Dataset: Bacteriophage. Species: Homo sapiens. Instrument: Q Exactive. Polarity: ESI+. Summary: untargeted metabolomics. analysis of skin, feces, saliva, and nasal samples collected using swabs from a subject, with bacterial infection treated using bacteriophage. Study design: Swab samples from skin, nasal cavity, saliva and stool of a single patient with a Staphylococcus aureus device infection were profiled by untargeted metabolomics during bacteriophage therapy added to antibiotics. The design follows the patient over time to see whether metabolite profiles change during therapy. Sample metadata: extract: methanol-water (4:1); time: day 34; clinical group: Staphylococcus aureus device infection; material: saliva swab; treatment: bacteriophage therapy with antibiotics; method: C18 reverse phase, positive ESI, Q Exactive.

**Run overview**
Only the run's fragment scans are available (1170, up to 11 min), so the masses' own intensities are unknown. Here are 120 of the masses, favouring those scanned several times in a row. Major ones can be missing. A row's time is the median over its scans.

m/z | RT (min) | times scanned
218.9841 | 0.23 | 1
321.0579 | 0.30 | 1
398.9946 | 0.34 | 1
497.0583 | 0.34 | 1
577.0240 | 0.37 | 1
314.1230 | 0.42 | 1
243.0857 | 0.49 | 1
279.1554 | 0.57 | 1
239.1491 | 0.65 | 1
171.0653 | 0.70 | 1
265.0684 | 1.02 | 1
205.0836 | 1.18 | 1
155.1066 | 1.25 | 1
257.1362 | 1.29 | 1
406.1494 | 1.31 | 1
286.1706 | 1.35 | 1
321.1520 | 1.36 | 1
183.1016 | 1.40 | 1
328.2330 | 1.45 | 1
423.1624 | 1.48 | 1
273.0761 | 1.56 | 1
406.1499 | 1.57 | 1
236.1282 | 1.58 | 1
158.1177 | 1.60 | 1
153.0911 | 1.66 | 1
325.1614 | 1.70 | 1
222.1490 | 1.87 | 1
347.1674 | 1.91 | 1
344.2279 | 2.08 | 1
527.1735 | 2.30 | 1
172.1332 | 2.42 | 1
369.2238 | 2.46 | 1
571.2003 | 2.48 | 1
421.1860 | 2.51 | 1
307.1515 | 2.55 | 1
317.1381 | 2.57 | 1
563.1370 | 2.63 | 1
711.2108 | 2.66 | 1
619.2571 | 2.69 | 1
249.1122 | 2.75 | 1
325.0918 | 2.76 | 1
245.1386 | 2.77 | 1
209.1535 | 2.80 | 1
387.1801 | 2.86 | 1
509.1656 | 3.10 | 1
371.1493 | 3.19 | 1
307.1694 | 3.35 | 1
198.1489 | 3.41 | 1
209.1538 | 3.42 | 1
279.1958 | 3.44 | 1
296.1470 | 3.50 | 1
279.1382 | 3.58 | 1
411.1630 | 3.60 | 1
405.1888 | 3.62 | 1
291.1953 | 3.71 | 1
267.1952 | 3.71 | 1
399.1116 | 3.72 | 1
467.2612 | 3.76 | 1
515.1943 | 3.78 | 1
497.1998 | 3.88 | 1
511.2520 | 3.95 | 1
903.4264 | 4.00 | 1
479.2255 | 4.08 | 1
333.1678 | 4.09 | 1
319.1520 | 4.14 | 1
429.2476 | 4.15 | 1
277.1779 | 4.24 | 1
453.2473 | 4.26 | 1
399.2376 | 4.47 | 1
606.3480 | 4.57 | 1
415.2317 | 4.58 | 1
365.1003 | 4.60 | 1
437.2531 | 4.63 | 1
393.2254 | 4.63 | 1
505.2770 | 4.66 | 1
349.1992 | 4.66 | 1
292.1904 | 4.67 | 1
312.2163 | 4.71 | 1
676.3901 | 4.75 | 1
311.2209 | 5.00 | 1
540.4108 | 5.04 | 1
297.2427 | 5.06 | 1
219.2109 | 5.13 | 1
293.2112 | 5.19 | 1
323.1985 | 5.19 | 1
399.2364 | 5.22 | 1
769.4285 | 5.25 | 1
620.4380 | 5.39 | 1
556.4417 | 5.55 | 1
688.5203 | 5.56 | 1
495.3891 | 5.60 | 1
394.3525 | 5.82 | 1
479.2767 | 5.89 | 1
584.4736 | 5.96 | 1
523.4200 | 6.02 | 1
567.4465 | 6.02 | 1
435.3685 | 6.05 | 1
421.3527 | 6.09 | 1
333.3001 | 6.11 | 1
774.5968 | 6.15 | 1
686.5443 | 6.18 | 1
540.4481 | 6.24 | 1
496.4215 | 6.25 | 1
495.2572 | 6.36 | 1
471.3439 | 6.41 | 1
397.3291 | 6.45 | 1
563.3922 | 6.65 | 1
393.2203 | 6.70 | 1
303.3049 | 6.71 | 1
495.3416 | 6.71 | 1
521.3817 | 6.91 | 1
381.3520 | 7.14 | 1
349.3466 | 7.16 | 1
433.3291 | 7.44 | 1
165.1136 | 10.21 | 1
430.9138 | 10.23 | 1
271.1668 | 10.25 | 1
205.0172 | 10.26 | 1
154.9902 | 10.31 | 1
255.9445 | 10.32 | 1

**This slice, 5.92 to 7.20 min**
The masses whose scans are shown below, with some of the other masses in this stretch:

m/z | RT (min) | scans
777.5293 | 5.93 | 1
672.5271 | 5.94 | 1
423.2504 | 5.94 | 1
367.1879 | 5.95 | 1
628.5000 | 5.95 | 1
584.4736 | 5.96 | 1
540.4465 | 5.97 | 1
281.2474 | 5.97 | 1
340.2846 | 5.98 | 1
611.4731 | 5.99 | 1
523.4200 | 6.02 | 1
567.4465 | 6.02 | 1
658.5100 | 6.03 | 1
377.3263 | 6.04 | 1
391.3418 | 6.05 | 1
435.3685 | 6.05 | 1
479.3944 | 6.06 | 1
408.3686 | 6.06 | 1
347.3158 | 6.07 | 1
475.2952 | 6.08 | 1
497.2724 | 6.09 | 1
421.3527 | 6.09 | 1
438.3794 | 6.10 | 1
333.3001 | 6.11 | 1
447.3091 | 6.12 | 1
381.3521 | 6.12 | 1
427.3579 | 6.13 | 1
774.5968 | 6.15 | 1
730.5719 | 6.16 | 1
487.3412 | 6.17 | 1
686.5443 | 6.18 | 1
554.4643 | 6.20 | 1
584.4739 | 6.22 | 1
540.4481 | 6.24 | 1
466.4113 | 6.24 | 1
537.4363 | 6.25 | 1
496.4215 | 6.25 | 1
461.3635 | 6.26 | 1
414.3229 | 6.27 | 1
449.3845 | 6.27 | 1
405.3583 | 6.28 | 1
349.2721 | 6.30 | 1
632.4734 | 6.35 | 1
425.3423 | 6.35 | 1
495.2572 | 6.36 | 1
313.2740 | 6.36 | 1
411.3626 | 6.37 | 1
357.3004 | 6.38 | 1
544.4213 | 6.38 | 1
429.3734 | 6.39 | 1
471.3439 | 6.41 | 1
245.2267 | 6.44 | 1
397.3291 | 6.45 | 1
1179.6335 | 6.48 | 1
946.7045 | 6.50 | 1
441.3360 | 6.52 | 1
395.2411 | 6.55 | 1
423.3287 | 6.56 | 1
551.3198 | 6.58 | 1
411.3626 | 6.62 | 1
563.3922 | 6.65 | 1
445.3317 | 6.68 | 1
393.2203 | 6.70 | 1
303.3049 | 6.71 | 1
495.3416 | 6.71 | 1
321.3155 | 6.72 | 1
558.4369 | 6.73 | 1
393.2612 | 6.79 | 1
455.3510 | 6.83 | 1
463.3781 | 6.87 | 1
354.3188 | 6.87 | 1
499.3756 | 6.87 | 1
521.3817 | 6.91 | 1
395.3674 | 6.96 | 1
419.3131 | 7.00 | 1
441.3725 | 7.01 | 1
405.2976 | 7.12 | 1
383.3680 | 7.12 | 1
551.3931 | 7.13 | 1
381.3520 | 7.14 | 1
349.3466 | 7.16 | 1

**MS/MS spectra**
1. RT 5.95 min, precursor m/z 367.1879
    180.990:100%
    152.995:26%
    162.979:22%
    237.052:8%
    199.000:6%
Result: C16H32O7P+; most likely C16H31O7P as [M+H]+. No structure assigned. Confidence 0.94.
Structure candidates for C16H31O7P [M+H]+, most likely first:
  CCCCOC(=O)CC(C(=O)O)P(=O)(OCCCC)OCCCC (in silico) (0.07)
  CCCCOC(=O)CC(C(=O)OCCCC)P(=O)(OCC)OCC (in silico) (0.05)
  not listed (0.88)
Peak formulas, by exact mass:
  152.995: C3H6O5P+
  162.979: C4H4O5P+
  180.990: C4H6O6P+
  199.000: C4H8O7P+
  237.052: C8H14O6P+

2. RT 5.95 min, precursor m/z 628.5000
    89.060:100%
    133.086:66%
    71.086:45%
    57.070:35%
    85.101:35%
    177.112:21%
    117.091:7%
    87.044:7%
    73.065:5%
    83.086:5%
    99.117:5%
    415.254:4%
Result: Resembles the [M+NH4]+ spectrum of Polidocanol (CCCCCCCCCCCCOCCOCCOCCOCCOCCOCCOCCOCCOCCO, m/z 600.4681); the precursor differs by +C2H4. 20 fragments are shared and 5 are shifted. Likely C32H66O10, observed as [M+NH4]+. Suggests C2H4 more (chain two carbons longer, or two methyls).
Peak formulas, by exact mass:
  57.070: C4H9+
  71.086: C5H11+
  73.065: C4H9O+
  83.086: C6H11+
  85.101: C6H13+
  87.044: C4H7O2+
  89.060: C4H9O2+
  99.117: C7H15+
  117.091: C6H13O2+
  133.086: C6H13O3+
  177.112: C8H17O4+
  415.254: C18H39O10+

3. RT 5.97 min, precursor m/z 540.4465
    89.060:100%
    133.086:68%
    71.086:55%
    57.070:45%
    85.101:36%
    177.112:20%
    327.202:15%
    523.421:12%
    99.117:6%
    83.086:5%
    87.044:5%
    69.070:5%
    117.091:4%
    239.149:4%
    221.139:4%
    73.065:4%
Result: C28H62NO8+; most likely C28H58O8 as [M+NH4]+. No structure assigned. Confidence 0.99. Class: Organooxygen compounds.
Structure candidates for C28H58O8 [M+NH4]+, most likely first:
  CCCCCCCCCCCCCCOCCOCCOCCOCCOCCOCCOCCO (0.48)
  not listed (0.52)
Peak formulas, by exact mass:
  57.070: C4H9+
  69.070: C5H9+
  71.086: C5H11+
  73.065: C4H9O+
  83.086: C6H11+
  85.101: C6H13+
  87.044: C4H7O2+
  99.117: C7H15+
  117.091: C6H13O2+
  239.149: C10H23O6+
  327.202: C14H31O8+
  523.421: C28H59O8+ (loss of NH3)

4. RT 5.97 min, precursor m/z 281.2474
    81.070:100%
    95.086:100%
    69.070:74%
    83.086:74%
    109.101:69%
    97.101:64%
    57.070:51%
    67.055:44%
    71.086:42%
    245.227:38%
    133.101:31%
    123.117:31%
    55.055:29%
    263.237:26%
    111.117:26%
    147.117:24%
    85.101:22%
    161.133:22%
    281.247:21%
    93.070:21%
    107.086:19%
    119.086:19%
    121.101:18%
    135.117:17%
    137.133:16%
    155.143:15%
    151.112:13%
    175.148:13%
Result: The ion is C18H33O2+. Confidence 1.00. Class: Fatty Acyls.
Peak formulas, by exact mass:
  55.055: C4H7+
  57.070: C4H9+
  67.055: C5H7+
  69.070: C5H9+
  71.086: C5H11+
  81.070: C6H9+
  83.086: C6H11+
  85.101: C6H13+
  93.070: C7H9+
  95.086: C7H11+
  97.101: C7H13+
  107.086: C8H11+
  109.101: C8H13+
  111.117: C8H15+
  119.086: C9H11+
  121.101: C9H13+
  123.117: C9H15+
  133.101: C10H13+
  135.117: C10H15+
  137.133: C10H17+
  147.117: C11H15+
  151.112: C10H15O+
  155.143: C10H19O+
  245.227: C18H29+ (loss of 2 H2O)
  263.237: C18H31O+ (loss of H2O)
  281.247: C18H33O2+ (precursor)

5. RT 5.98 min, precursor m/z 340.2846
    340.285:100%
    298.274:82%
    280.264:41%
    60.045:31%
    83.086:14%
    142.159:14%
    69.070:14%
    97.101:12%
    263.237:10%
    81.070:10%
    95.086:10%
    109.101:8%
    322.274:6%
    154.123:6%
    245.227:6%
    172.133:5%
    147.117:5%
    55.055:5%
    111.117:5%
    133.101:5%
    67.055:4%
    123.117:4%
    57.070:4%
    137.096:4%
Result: C20H38NO3+; most likely C20H37NO3 as [M+H]+. No structure assigned. Confidence 0.80. Class: Fatty Acyls.
Peak formulas, by exact mass:
  55.055: C4H7+
  57.070: C4H9+
  60.045: C2H6NO+
  67.055: C5H7+
  69.070: C5H9+
  81.070: C6H9+
  83.086: C6H11+
  95.086: C7H11+
  97.101: C7H13+
  109.101: C8H13+
  111.117: C8H15+
  123.117: C9H15+
  133.101: C10H13+
  137.096: C9H13O+
  142.159: C9H20N+
  147.117: C11H15+
  154.123: C9H16NO+
  172.133: C9H18NO2+
  245.227: C18H29+
  263.237: C18H31O+ (loss of C2H7NO2)
  280.264: C18H34NO+ (loss of C2H4O2)
  298.274: C18H36NO2+ (loss of C2H2O)
  322.274: C20H36NO2+ (loss of H2O)
  340.285: C20H38NO3+ (precursor)

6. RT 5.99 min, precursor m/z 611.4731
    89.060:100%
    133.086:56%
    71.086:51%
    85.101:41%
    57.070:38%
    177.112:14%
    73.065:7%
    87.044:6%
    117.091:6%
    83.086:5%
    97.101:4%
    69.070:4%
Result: Elutes with scan 2, and the two masses fit one molecule, C32H66O10, as [M+NH4]+ there and [M+H]+ here. [M+H]+ of C32H66O10; a weak lead is CCCCCCCCCCCCCCOCCOCCOCCOCCOCCOCCOCCOCCOCCO or something close to it. Confidence 0.56. Class: Organooxygen compounds.
Peak formulas, by exact mass:
  57.070: C4H9+
  69.070: C5H9+
  71.086: C5H11+
  73.065: C4H9O+
  83.086: C6H11+
  85.101: C6H13+
  87.044: C4H7O2+
  89.060: C4H9O2+
  97.101: C7H13+
  117.091: C6H13O2+
  133.086: C6H13O3+
  177.112: C8H17O4+

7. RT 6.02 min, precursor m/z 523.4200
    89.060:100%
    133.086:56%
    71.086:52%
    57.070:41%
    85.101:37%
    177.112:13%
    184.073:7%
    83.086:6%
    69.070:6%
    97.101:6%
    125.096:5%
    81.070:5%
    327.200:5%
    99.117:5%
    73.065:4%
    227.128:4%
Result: Appears at about the same time as scan 3, and the two masses fit one molecule, C28H58O8, as [M+NH4]+ there and [M+H]+ here. That would make the ion C28H59O8+.
Structure candidates for C28H58O8 [M+H]+, most likely first:
  CCCCCCCCCCCCCCOCCOCCOCCOCCOCCOCCOCCO (0.48)
  CCCCCCCCCCCC(C)COCCOCCOCCOCCOCCOCCOCCO (in silico) (0.03)
  not listed (0.49)
Peak formulas, by exact mass:
  57.070: C4H9+
  69.070: C5H9+
  71.086: C5H11+
  73.065: C4H9O+
  81.070: C6H9+
  83.086: C6H11+
  85.101: C6H13+
  97.101: C7H13+
  99.117: C7H15+
  125.096: C8H13O+
  227.128: C12H19O4+

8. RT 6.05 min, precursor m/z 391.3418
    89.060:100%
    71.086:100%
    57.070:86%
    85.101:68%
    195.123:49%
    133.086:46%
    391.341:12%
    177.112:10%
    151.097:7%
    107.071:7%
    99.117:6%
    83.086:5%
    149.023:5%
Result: The ion is C22H47O5+. Confidence 1.00. Class: Organooxygen compounds.
Peak formulas, by exact mass:
  57.070: C4H9+
  71.086: C5H11+
  83.086: C6H11+
  85.101: C6H13+
  99.117: C7H15+
  107.071: C4H11O3+
  151.097: C6H15O4+
  195.123: C8H19O5+
  391.341: C22H47O5+ (precursor)

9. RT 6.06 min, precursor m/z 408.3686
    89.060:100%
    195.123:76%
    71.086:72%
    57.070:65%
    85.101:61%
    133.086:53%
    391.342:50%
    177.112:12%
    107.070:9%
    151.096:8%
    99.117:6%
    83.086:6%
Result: [M+NH4]+ of C22H46O5; a weak lead is 2-[2-[2-(2-tetradecoxyethoxy)ethoxy]ethoxy]ethanol, CCCCCCCCCCCCCCOCCOCCOCCOCCO or something close to it. Confidence 0.69. Class: Organooxygen compounds.
Peak formulas, by exact mass:
  57.070: C4H9+
  71.086: C5H11+
  83.086: C6H11+
  85.101: C6H13+
  99.117: C7H15+
  107.070: C4H11O3+
  151.096: C6H15O4+
  195.123: C8H19O5+
  391.342: C22H47O5+ (loss of NH3)

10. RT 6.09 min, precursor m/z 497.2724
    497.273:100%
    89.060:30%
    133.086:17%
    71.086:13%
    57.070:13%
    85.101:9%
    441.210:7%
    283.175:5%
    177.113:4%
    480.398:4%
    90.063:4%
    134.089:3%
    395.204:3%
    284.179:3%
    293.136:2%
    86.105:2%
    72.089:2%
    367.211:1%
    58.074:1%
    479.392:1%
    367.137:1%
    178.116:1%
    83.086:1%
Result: C24H42NaO9+; most likely C24H42O9 as [M+Na]+. No structure assigned. Confidence 0.92.
Peak formulas, by exact mass:
  57.070: C4H9+
  71.086: C5H11+
  83.086: C6H11+
  85.101: C6H13+
  89.060: C4H9O2+
  133.086: C6H13O3+
  177.113: C8H17O4+
  283.175: C12H27O7+
  293.136: C14H22NaO5+
  367.137: C16H24NaO8+
  367.211: C18H32NaO6+
  395.204: C19H32NaO7+
  441.210: C20H34NaO9+ (loss of C4H8)
  497.273: C24H42NaO9+ (precursor)

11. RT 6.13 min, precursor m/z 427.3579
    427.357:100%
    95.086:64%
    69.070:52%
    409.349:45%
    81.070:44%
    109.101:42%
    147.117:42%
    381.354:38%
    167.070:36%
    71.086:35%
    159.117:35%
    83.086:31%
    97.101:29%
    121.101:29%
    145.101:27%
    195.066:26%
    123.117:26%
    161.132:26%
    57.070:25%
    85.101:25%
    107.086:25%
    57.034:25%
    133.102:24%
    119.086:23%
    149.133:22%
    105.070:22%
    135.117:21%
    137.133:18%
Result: The ion is C29H47O2+. Confidence 0.98.
Structure candidates for C29H46O2 [M+H]+, most likely first:
  CCC(CCC(C)C1CCC2(C)C1CCC1C2CC(=O)C2=CC(=O)CCC21C)C(C)C (0.07)
  CCC(CCC(C)C1CCC2C3=CC(=O)C4CC(=O)CCC4(C)C3CCC21C)C(C)C (in silico) (0.06)
  not listed (0.87)
Peak formulas, by exact mass:
  57.034: C3H5O+
  57.070: C4H9+
  69.070: C5H9+
  71.086: C5H11+
  81.070: C6H9+
  83.086: C6H11+
  85.101: C6H13+
  95.086: C7H11+
  97.101: C7H13+
  105.070: C8H9+
  107.086: C8H11+
  109.101: C8H13+
  119.086: C9H11+
  121.101: C9H13+
  123.117: C9H15+
  133.102: C10H13+
  135.117: C10H15+
  137.133: C10H17+
  145.101: C11H13+
  147.117: C11H15+
  149.133: C11H17+
  159.117: C12H15+
  161.132: C12H17+
  427.357: C29H47O2+ (precursor)

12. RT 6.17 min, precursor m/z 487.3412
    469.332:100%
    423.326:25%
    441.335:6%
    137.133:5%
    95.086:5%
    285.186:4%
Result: The ion is C30H47O5+. Confidence 1.00.
Peak formulas, by exact mass:
  95.086: C7H11+
  137.133: C10H17+
  285.186: C19H25O2+
  423.326: C29H43O2+ (loss of CH2O2 + H2O)
  441.335: C29H45O3+ (loss of CH2O2)
  469.332: C30H45O4+ (loss of H2O)

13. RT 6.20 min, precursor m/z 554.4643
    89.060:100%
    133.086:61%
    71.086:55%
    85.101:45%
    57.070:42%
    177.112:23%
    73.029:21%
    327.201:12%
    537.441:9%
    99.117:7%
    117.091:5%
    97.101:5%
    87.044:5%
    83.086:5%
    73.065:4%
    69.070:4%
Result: [M+NH4]+ of C29H60O8; a weak lead is CCCCCCCCCCCCCCCOCCOCCOCCOCCOCCOCCOCCO or something close to it. Confidence 0.65. Class: Organooxygen compounds.
Peak formulas, by exact mass:
  57.070: C4H9+
  69.070: C5H9+
  71.086: C5H11+
  73.029: C3H5O2+
  73.065: C4H9O+
  83.086: C6H11+
  85.101: C6H13+
  87.044: C4H7O2+
  97.101: C7H13+
  99.117: C7H15+
  117.091: C6H13O2+
  327.201: C14H31O8+

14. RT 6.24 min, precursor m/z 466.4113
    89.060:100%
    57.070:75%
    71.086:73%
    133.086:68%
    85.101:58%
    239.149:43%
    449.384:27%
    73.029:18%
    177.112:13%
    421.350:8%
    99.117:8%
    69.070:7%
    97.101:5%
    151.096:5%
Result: C25H56NO6+; most likely C25H52O6 as [M+NH4]+. No structure assigned. Confidence 0.96. Class: Organooxygen compounds.
Peak formulas, by exact mass:
  57.070: C4H9+
  69.070: C5H9+
  71.086: C5H11+
  73.029: C3H5O2+
  85.101: C6H13+
  97.101: C7H13+
  99.117: C7H15+
  151.096: C6H15O4+
  239.149: C10H23O6+
  449.384: C25H53O6+ (loss of NH3)

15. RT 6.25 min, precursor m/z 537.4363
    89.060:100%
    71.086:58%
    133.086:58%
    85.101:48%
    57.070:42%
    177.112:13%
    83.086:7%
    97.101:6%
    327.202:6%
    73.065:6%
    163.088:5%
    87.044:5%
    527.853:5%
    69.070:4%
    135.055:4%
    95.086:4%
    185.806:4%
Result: Elutes with scan 13, and the two masses fit one molecule, C29H60O8, as [M+NH4]+ there and [M+H]+ here. That would make the ion C29H61O8+.
Structure candidates for C29H60O8 [M+H]+, most likely first:
  CCCCCCCCCCCCCCCOCCOCCOCCOCCOCCOCCOCCO (0.47)
  CC(C)CCCC(C)CCCC(C)CCOCCOCCOCCOCCOCCOCCOCCO (0.04)
  not listed (0.49)
Peak formulas, by exact mass:
  57.070: C4H9+
  69.070: C5H9+
  71.086: C5H11+
  73.065: C4H9O+
  83.086: C6H11+
  85.101: C6H13+
  87.044: C4H7O2+
  95.086: C7H11+
  97.101: C7H13+
  327.202: C14H31O8+

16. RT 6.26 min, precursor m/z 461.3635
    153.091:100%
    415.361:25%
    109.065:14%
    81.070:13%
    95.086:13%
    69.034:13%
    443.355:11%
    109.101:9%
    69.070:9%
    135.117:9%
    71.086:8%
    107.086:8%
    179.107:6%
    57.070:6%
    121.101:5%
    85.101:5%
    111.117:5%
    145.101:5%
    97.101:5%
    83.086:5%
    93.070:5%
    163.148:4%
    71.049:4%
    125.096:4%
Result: The ion is C29H49O4+. Confidence 0.99.
Peak formulas, by exact mass:
  57.070: C4H9+
  69.034: C4H5O+
  69.070: C5H9+
  71.049: C4H7O+
  71.086: C5H11+
  81.070: C6H9+
  83.086: C6H11+
  85.101: C6H13+
  93.070: C7H9+
  95.086: C7H11+
  97.101: C7H13+
  107.086: C8H11+
  109.065: C7H9O+
  109.101: C8H13+
  111.117: C8H15+
  121.101: C9H13+
  125.096: C8H13O+
  135.117: C10H15+
  145.101: C11H13+
  153.091: C9H13O2+
  163.148: C12H19+
  179.107: C11H15O2+

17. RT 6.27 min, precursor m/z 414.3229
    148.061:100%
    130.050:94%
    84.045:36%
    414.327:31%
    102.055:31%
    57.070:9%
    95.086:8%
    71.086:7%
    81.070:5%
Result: Glu-C18:0, C23H43NO5, [M+H]+, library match (level 2). SMILES CCCCCCCCCCCCCCCCCC(=O)NC(CCC(=O)O)C(=O)O Chain isomers are possible.
Peak formulas, by exact mass:
  81.070: C6H9+
  84.045: C4H6NO+
  95.086: C7H11+
  102.055: C4H8NO2+
  130.050: C5H8NO3+
  148.061: C5H10NO4+

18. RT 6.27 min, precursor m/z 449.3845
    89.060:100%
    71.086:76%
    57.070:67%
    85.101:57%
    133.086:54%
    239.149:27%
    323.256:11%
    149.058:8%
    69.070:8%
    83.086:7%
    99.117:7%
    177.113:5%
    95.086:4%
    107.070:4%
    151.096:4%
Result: Comes out with scan 14, and the two masses fit one molecule, C25H52O6, as [M+NH4]+ there and [M+H]+ here. [M+H]+ of C25H52O6; a weak lead is CCCCCCCCCCCCCCCOCCOCCOCCOCCOCCO or something close to it. Confidence 0.62. Class: Organooxygen compounds.
Peak formulas, by exact mass:
  57.070: C4H9+
  69.070: C5H9+
  71.086: C5H11+
  83.086: C6H11+
  85.101: C6H13+
  95.086: C7H11+
  99.117: C7H15+
  107.070: C4H11O3+
  151.096: C6H15O4+
  239.149: C10H23O6+

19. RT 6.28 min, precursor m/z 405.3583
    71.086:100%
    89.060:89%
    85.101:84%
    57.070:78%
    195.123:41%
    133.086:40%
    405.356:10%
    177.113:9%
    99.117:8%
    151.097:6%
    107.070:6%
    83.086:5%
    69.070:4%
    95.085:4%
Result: C23H49O5+; most likely C23H48O5 as [M+H]+. No structure assigned. Confidence 0.98. Class: Organooxygen compounds.
Peak formulas, by exact mass:
  57.070: C4H9+
  69.070: C5H9+
  71.086: C5H11+
  83.086: C6H11+
  85.101: C6H13+
  95.085: C7H11+
  99.117: C7H15+
  107.070: C4H11O3+
  151.097: C6H15O4+
  195.123: C8H19O5+
  405.356: C23H49O5+ (precursor)

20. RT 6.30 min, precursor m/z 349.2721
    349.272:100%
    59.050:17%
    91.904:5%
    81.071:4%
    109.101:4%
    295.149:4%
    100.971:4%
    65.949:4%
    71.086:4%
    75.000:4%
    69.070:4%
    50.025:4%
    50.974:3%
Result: The ion is C20H38NaO3+. Another ion of the same compound would help confirm this. Confidence 0.92.
Peak formulas, by exact mass:
  59.050: C3H7O+
  69.070: C5H9+
  71.086: C5H11+
  81.071: C6H9+
  109.101: C8H13+
  349.272: C20H38NaO3+ (precursor)

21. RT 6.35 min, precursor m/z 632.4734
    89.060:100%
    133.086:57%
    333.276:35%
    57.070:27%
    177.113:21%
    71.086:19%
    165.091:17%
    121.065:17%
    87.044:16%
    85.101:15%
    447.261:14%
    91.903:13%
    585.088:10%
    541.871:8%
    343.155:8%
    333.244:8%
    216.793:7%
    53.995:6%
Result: C34H66NO9+; most likely C34H62O9 as [M+NH4]+. No structure assigned. Confidence 0.94.
Peak formulas, by exact mass:
  57.070: C4H9+
  71.086: C5H11+
  85.101: C6H13+
  87.044: C4H7O2+
  121.065: C8H9O+
  165.091: C10H13O2+

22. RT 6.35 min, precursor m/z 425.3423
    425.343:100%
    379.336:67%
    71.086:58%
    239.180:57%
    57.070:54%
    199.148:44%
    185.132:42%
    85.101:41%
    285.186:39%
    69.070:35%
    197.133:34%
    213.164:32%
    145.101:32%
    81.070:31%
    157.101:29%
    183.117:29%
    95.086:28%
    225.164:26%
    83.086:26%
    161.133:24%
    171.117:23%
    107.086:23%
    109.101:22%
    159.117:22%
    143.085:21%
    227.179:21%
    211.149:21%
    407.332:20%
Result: The ion is C29H45O2+. Confidence 0.93.
Peak formulas, by exact mass:
  57.070: C4H9+
  69.070: C5H9+
  71.086: C5H11+
  81.070: C6H9+
  83.086: C6H11+
  85.101: C6H13+
  95.086: C7H11+
  107.086: C8H11+
  109.101: C8H13+
  143.085: C11H11+
  145.101: C11H13+
  157.101: C12H13+
  159.117: C12H15+
  161.133: C12H17+
  171.117: C13H15+
  183.117: C14H15+
  185.132: C14H17+
  197.133: C15H17+
  199.148: C15H19+
  211.149: C16H19+
  213.164: C16H21+
  225.164: C17H21+
  227.179: C17H23+
  239.180: C18H23+
  285.186: C19H25O2+
  379.336: C28H43+ (loss of CH2O2)
  407.332: C29H43O+ (loss of H2O)
  425.343: C29H45O2+ (precursor)

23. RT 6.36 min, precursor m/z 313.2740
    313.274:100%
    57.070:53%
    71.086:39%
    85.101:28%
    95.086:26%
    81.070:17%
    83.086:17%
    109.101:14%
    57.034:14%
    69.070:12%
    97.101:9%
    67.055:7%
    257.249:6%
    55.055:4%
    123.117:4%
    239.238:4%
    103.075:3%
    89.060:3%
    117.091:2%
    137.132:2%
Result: The ion is C19H37O3+. Confidence 1.00. Class: Glycerolipids.
Peak formulas, by exact mass:
  55.055: C4H7+
  57.034: C3H5O+
  57.070: C4H9+
  67.055: C5H7+
  69.070: C5H9+
  71.086: C5H11+
  81.070: C6H9+
  83.086: C6H11+
  85.101: C6H13+
  95.086: C7H11+
  97.101: C7H13+
  103.075: C5H11O2+
  109.101: C8H13+
  117.091: C6H13O2+
  123.117: C9H15+
  137.132: C10H17+
  239.238: C16H31O+ (loss of C3H6O2)
  257.249: C16H33O2+ (loss of C3H4O)
  313.274: C19H37O3+ (precursor)

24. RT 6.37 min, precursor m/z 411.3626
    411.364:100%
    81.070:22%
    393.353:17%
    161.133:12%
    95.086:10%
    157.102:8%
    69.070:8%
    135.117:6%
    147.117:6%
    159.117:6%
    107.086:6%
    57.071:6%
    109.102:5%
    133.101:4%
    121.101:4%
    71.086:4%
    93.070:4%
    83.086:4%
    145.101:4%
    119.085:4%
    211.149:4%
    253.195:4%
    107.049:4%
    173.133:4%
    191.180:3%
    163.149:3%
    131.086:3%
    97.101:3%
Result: The ion is C29H47O+. Confidence 1.00. Class: Steroids and steroid derivatives.
Peak formulas, by exact mass:
  57.071: C4H9+
  69.070: C5H9+
  71.086: C5H11+
  81.070: C6H9+
  83.086: C6H11+
  93.070: C7H9+
  95.086: C7H11+
  97.101: C7H13+
  107.049: C7H7O+
  107.086: C8H11+
  109.102: C8H13+
  119.085: C9H11+
  121.101: C9H13+
  131.086: C10H11+
  133.101: C10H13+
  135.117: C10H15+
  145.101: C11H13+
  147.117: C11H15+
  157.102: C12H13+
  159.117: C12H15+
  161.133: C12H17+
  163.149: C12H19+
  173.133: C13H17+
  191.180: C14H23+
  211.149: C16H19+
  253.195: C19H25+
  393.353: C29H45+ (loss of H2O)
  411.364: C29H47O+ (precursor)

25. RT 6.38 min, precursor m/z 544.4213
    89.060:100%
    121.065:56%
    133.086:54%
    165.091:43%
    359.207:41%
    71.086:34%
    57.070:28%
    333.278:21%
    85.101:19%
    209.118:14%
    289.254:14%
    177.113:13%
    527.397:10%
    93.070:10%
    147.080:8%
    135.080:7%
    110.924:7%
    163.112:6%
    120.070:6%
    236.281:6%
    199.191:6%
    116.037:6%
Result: The ion is C30H58NO7+. Confidence 1.00. Class: Benzene and substituted derivatives.
Peak formulas, by exact mass:
  57.070: C4H9+
  71.086: C5H11+
  85.101: C6H13+
  93.070: C7H9+
  121.065: C8H9O+
  135.080: C9H11O+
  147.080: C10H11O+
  163.112: C11H15O+
  165.091: C10H13O2+
  209.118: C12H17O3+
  289.254: C20H33O+
  359.207: C18H31O7+

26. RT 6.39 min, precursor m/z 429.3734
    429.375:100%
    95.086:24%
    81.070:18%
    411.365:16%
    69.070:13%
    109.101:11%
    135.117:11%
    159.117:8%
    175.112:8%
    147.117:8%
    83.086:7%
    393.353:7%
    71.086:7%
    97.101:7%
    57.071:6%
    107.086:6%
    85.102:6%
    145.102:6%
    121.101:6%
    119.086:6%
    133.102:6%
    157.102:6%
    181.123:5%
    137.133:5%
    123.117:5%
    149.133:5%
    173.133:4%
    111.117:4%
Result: [M+H]+ of C29H48O2; a weak lead is CCC(CCC(C)C1CCC2C3C(=O)C=C4CC(O)CCC4(C)C3CCC12C)C(C)C or something close to it. Confidence 0.51. Class: Steroids and steroid derivatives.
Structure candidates for C29H48O2 [M+H]+, most likely first:
  CCC(CCC(C)C1CCC2C3C(=O)C=C4CC(O)CCC4(C)C3CCC12C)C(C)C (0.28)
  Stigmastane-3,6-dione, CCC(CCC(C)C1CCC2C3CC(=O)C4CC(=O)CCC4(C)C3CCC12C)C(C)C (0.08)
  CCC(CCC(C)C1CCC2C3C(C=O)=C4CC(O)CCC4(C)C3CCC12C)C(C)C (0.04)
  CCC(CCC(C)C1CCC2C3C(=O)C(=O)C4CCCCC4(C)C3CCC12C)C(C)C (0.03)
  not listed (0.57)
Peak formulas, by exact mass:
  57.071: C4H9+
  69.070: C5H9+
  71.086: C5H11+
  81.070: C6H9+
  83.086: C6H11+
  85.102: C6H13+
  95.086: C7H11+
  97.101: C7H13+
  107.086: C8H11+
  109.101: C8H13+
  111.117: C8H15+
  119.086: C9H11+
  121.101: C9H13+
  123.117: C9H15+
  133.102: C10H13+
  135.117: C10H15+
  137.133: C10H17+
  145.102: C11H13+
  147.117: C11H15+
  149.133: C11H17+
  157.102: C12H13+
  159.117: C12H15+
  173.133: C13H17+
  175.112: C12H15O+
  181.123: C11H17O2+
  393.353: C29H45+ (loss of 2 H2O)
  429.375: C29H49O2+ (precursor)

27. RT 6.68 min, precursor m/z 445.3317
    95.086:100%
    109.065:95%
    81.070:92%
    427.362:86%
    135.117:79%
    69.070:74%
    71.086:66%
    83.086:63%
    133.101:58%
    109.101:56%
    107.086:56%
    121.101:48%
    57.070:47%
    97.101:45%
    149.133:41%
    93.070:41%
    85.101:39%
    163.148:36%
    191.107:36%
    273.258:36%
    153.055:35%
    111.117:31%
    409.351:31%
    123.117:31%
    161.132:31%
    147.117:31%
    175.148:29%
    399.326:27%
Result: C28H45O4+; most likely C28H44O4 as [M+H]+. No structure assigned. Confidence 0.77.
Peak formulas, by exact mass:
  57.070: C4H9+
  69.070: C5H9+
  71.086: C5H11+
  81.070: C6H9+
  83.086: C6H11+
  85.101: C6H13+
  93.070: C7H9+
  95.086: C7H11+
  97.101: C7H13+
  107.086: C8H11+
  109.065: C7H9O+
  109.101: C8H13+
  111.117: C8H15+
  121.101: C9H13+
  123.117: C9H15+
  133.101: C10H13+
  135.117: C10H15+
  147.117: C11H15+
  149.133: C11H17+
  153.055: C8H9O3+
  161.132: C12H17+
  163.148: C12H19+
  175.148: C13H19+
  191.107: C12H15O2+
  273.258: C20H33+
  399.326: C27H43O2+ (loss of CH2O2)

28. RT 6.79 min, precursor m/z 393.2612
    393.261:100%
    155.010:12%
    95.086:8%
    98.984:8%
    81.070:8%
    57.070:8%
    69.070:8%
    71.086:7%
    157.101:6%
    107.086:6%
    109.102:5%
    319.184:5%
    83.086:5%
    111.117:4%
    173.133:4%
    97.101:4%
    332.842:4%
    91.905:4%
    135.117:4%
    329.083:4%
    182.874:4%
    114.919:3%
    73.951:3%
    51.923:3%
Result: Best ion formula, uncertain: C21H38NaO5+. Another ion of the same compound would help confirm this. Confidence 0.52.
Peak formulas, by exact mass:
  57.070: C4H9+
  69.070: C5H9+
  71.086: C5H11+
  81.070: C6H9+
  83.086: C6H11+
  95.086: C7H11+
  97.101: C7H13+
  107.086: C8H11+
  109.102: C8H13+
  111.117: C8H15+
  135.117: C10H15+
  157.101: C12H13+
  173.133: C13H17+
  393.261: C21H38NaO5+ (precursor)

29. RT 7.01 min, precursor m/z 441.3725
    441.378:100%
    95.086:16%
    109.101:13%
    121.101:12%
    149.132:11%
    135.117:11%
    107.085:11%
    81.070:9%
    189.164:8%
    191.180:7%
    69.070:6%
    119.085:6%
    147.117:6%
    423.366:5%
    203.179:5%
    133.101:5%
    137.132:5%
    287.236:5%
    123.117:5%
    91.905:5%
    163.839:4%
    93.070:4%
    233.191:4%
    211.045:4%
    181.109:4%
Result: [M+H-2H2O]+ of C30H52O4. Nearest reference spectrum Panaxatriol, CC1(C)CCCC(C)(C2CCC3(C)C2C(O)CC2C4(C)CCC(O)C(C)(C)C4C(O)CC23C)O1; the fit is partial, so an isomer is as likely. (Prenol lipids).
Peak formulas, by exact mass:
  69.070: C5H9+
  81.070: C6H9+
  93.070: C7H9+
  95.086: C7H11+
  107.085: C8H11+
  109.101: C8H13+
  119.085: C9H11+
  121.101: C9H13+
  123.117: C9H15+
  133.101: C10H13+
  135.117: C10H15+
  189.164: C14H21+
  203.179: C15H23+

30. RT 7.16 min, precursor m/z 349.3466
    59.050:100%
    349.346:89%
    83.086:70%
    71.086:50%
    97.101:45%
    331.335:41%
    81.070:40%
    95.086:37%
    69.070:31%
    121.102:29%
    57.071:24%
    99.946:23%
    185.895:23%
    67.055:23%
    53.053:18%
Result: The ion is C24H45O+. Confidence 0.99. Class: Fatty Acyls.
Peak formulas, by exact mass:
  57.071: C4H9+
  59.050: C3H7O+
  67.055: C5H7+
  69.070: C5H9+
  71.086: C5H11+
  81.070: C6H9+
  83.086: C6H11+
  95.086: C7H11+
  97.101: C7H13+
  121.102: C9H13+
  349.346: C24H45O+ (precursor)

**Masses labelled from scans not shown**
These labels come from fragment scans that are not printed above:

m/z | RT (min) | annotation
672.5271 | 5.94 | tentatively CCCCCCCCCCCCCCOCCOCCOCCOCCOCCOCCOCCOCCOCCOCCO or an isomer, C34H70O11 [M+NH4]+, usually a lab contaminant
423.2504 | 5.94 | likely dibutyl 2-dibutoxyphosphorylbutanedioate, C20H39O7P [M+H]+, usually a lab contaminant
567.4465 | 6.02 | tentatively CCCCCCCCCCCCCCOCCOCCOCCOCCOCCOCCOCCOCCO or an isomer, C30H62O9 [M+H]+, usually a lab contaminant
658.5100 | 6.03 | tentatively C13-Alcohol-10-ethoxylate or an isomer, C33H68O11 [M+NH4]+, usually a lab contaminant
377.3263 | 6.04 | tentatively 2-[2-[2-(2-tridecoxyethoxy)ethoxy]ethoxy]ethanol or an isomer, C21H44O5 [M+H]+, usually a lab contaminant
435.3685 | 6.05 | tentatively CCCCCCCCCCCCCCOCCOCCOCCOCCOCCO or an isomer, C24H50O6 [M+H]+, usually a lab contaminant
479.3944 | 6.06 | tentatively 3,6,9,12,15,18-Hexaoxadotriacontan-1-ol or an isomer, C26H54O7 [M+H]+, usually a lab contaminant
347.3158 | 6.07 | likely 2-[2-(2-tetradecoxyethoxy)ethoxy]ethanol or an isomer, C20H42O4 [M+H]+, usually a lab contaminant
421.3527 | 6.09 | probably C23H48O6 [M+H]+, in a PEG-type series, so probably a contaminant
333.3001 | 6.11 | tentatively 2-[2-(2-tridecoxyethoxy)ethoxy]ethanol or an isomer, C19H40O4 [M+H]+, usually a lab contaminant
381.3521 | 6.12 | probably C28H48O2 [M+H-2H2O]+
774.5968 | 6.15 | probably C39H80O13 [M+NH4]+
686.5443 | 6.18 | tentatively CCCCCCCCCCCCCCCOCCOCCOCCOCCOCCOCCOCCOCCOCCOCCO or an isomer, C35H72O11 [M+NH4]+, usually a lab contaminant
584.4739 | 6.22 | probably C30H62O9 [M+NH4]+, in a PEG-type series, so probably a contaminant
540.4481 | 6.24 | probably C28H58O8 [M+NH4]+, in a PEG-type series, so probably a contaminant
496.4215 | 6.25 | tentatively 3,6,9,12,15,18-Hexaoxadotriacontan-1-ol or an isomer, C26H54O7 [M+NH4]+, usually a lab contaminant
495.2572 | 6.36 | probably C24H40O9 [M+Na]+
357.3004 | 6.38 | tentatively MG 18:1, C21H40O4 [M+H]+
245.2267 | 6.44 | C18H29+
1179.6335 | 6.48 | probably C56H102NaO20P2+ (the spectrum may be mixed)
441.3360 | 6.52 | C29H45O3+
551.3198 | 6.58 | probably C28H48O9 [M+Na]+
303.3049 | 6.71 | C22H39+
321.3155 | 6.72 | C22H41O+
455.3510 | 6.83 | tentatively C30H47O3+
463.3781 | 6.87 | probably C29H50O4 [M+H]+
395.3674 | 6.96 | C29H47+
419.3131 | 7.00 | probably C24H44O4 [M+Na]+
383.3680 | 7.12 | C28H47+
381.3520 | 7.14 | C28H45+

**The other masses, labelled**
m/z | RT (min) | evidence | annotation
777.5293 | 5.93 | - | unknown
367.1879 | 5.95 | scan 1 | probably C16H31O7P [M+H]+
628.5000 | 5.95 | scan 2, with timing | probably [M+NH4]+ of the molecule that gives 611.4731 (tentatively CCCCCCCCCCCCCCOCCOCCOCCOCCOCCOCCOCCOCCOCCO or an isomer), usually a lab contaminant
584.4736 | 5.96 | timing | probably [M+NH4]+ of the molecule that gives 567.4465 (tentatively CCCCCCCCCCCCCCOCCOCCOCCOCCOCCOCCOCCOCCO or an isomer), usually a lab contaminant
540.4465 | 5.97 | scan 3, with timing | probably [M+NH4]+ of the molecule that gives 523.4200 (C28H58O8), in a PEG-type series, so probably a contaminant
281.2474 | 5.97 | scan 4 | C18H33O2+
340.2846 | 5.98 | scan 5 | probably C20H37NO3 [M+H]+
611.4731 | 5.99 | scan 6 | tentatively CCCCCCCCCCCCCCOCCOCCOCCOCCOCCOCCOCCOCCOCCO or an isomer, C32H66O10 [M+H]+, usually a lab contaminant
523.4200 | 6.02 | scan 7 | probably C28H58O8 [M+H]+, in a PEG-type series, so probably a contaminant
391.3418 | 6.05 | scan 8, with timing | probably [M+H]+ of the molecule that gives 408.3686 (C22H46O5), usually a lab contaminant
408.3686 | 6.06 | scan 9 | tentatively 2-[2-[2-(2-tetradecoxyethoxy)ethoxy]ethoxy]ethanol or an isomer, C22H46O5 [M+NH4]+, usually a lab contaminant
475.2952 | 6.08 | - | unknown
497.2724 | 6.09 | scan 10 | probably C24H42O9 [M+Na]+
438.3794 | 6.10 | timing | probably [M+NH4]+ of the molecule that gives 421.3527 (C23H48O6), in a PEG-type series, so probably a contaminant
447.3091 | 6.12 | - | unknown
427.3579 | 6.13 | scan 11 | C29H47O2+
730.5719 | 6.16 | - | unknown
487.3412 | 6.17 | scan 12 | C30H47O5+
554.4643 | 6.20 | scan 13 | tentatively CCCCCCCCCCCCCCCOCCOCCOCCOCCOCCOCCOCCO or an isomer, C29H60O8 [M+NH4]+, usually a lab contaminant
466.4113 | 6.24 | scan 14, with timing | probably [M+NH4]+ of the molecule that gives 449.3845 (tentatively CCCCCCCCCCCCCCCOCCOCCOCCOCCOCCO or an isomer), usually a lab contaminant
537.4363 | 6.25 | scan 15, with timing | probably [M+H]+ of the molecule that gives 554.4643 (tentatively CCCCCCCCCCCCCCCOCCOCCOCCOCCOCCOCCOCCO or an isomer), usually a lab contaminant
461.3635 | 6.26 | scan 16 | C29H49O4+
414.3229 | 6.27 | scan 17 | putatively Glu-C18:0 or an isomer, C23H43NO5 [M+H]+
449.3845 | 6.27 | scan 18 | tentatively CCCCCCCCCCCCCCCOCCOCCOCCOCCOCCO or an isomer, C25H52O6 [M+H]+, usually a lab contaminant
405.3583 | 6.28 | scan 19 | probably C23H48O5 [M+H]+
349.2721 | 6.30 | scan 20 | probably C20H38NaO3+
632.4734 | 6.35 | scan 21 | probably C34H62O9 [M+NH4]+
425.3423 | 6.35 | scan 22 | C29H45O2+
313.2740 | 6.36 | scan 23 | C19H37O3+
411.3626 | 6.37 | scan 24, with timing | probably [M+H-H2O]+ of the molecule that gives 429.3734 (C29H48O2)
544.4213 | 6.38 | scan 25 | C30H58NO7+
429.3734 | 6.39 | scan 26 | tentatively CCC(CCC(C)C1CCC2C3C(=O)C=C4CC(O)CCC4(C)C3CCC12C)C(C)C or an isomer, C29H48O2 [M+H]+
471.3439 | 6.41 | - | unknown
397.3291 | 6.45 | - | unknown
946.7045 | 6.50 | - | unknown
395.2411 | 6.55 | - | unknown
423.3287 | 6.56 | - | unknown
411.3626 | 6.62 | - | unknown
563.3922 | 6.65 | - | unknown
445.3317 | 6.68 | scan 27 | probably C28H44O4 [M+H]+
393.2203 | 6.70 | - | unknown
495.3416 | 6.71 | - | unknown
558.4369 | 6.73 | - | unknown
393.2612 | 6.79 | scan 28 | tentatively C21H38NaO5+
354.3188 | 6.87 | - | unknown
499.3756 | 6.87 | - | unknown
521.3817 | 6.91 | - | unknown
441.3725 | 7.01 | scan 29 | tentatively Panaxatriol or an isomer, C30H52O4 [M+H-2H2O]+
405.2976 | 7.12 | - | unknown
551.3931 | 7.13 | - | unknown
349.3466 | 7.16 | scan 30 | C24H45O+

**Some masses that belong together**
- At 5.99 min, 2 masses probably come from one molecule, tentatively CCCCCCCCCCCCCCOCCOCCOCCOCCOCCOCCOCCOCCOCCO or an isomer (C32H66O10), usually a lab contaminant: 611.4731 [M+H]+ and 628.5000 [M+NH4]+.
- At 6.02 min, 2 masses probably come from one molecule, C28H58O8, in a PEG-type series, so probably a contaminant: 523.4200 [M+H]+ and 540.4465 [M+NH4]+.
- At 6.02 min, 2 masses probably come from one molecule, tentatively CCCCCCCCCCCCCCOCCOCCOCCOCCOCCOCCOCCOCCO or an isomer (C30H62O9), usually a lab contaminant: 567.4465 [M+H]+ and 584.4736 [M+NH4]+.
- At 6.06 min, 2 masses probably come from one molecule, tentatively 2-[2-[2-(2-tetradecoxyethoxy)ethoxy]ethoxy]ethanol or an isomer (C22H46O5), usually a lab contaminant: 408.3686 [M+NH4]+ and 391.3418 [M+H]+.
- At 6.09 min, 2 masses probably come from one molecule, C23H48O6, in a PEG-type series, so probably a contaminant: 421.3527 [M+H]+ and 438.3794 [M+NH4]+.
- At 6.20 min, 2 masses probably come from one molecule, tentatively CCCCCCCCCCCCCCCOCCOCCOCCOCCOCCOCCOCCO or an isomer (C29H60O8), usually a lab contaminant: 554.4643 [M+NH4]+ and 537.4363 [M+H]+.
- At 6.27 min, 2 masses probably come from one molecule, tentatively CCCCCCCCCCCCCCCOCCOCCOCCOCCOCCO or an isomer (C25H52O6), usually a lab contaminant: 449.3845 [M+H]+ and 466.4113 [M+NH4]+.
- At 6.39 min, 2 masses probably come from one molecule, tentatively CCC(CCC(C)C1CCC2C3C(=O)C=C4CC(O)CCC4(C)C3CCC12C)C(C)C or an isomer (C29H48O2): 429.3734 [M+H]+ and 411.3626 [M+H-H2O]+.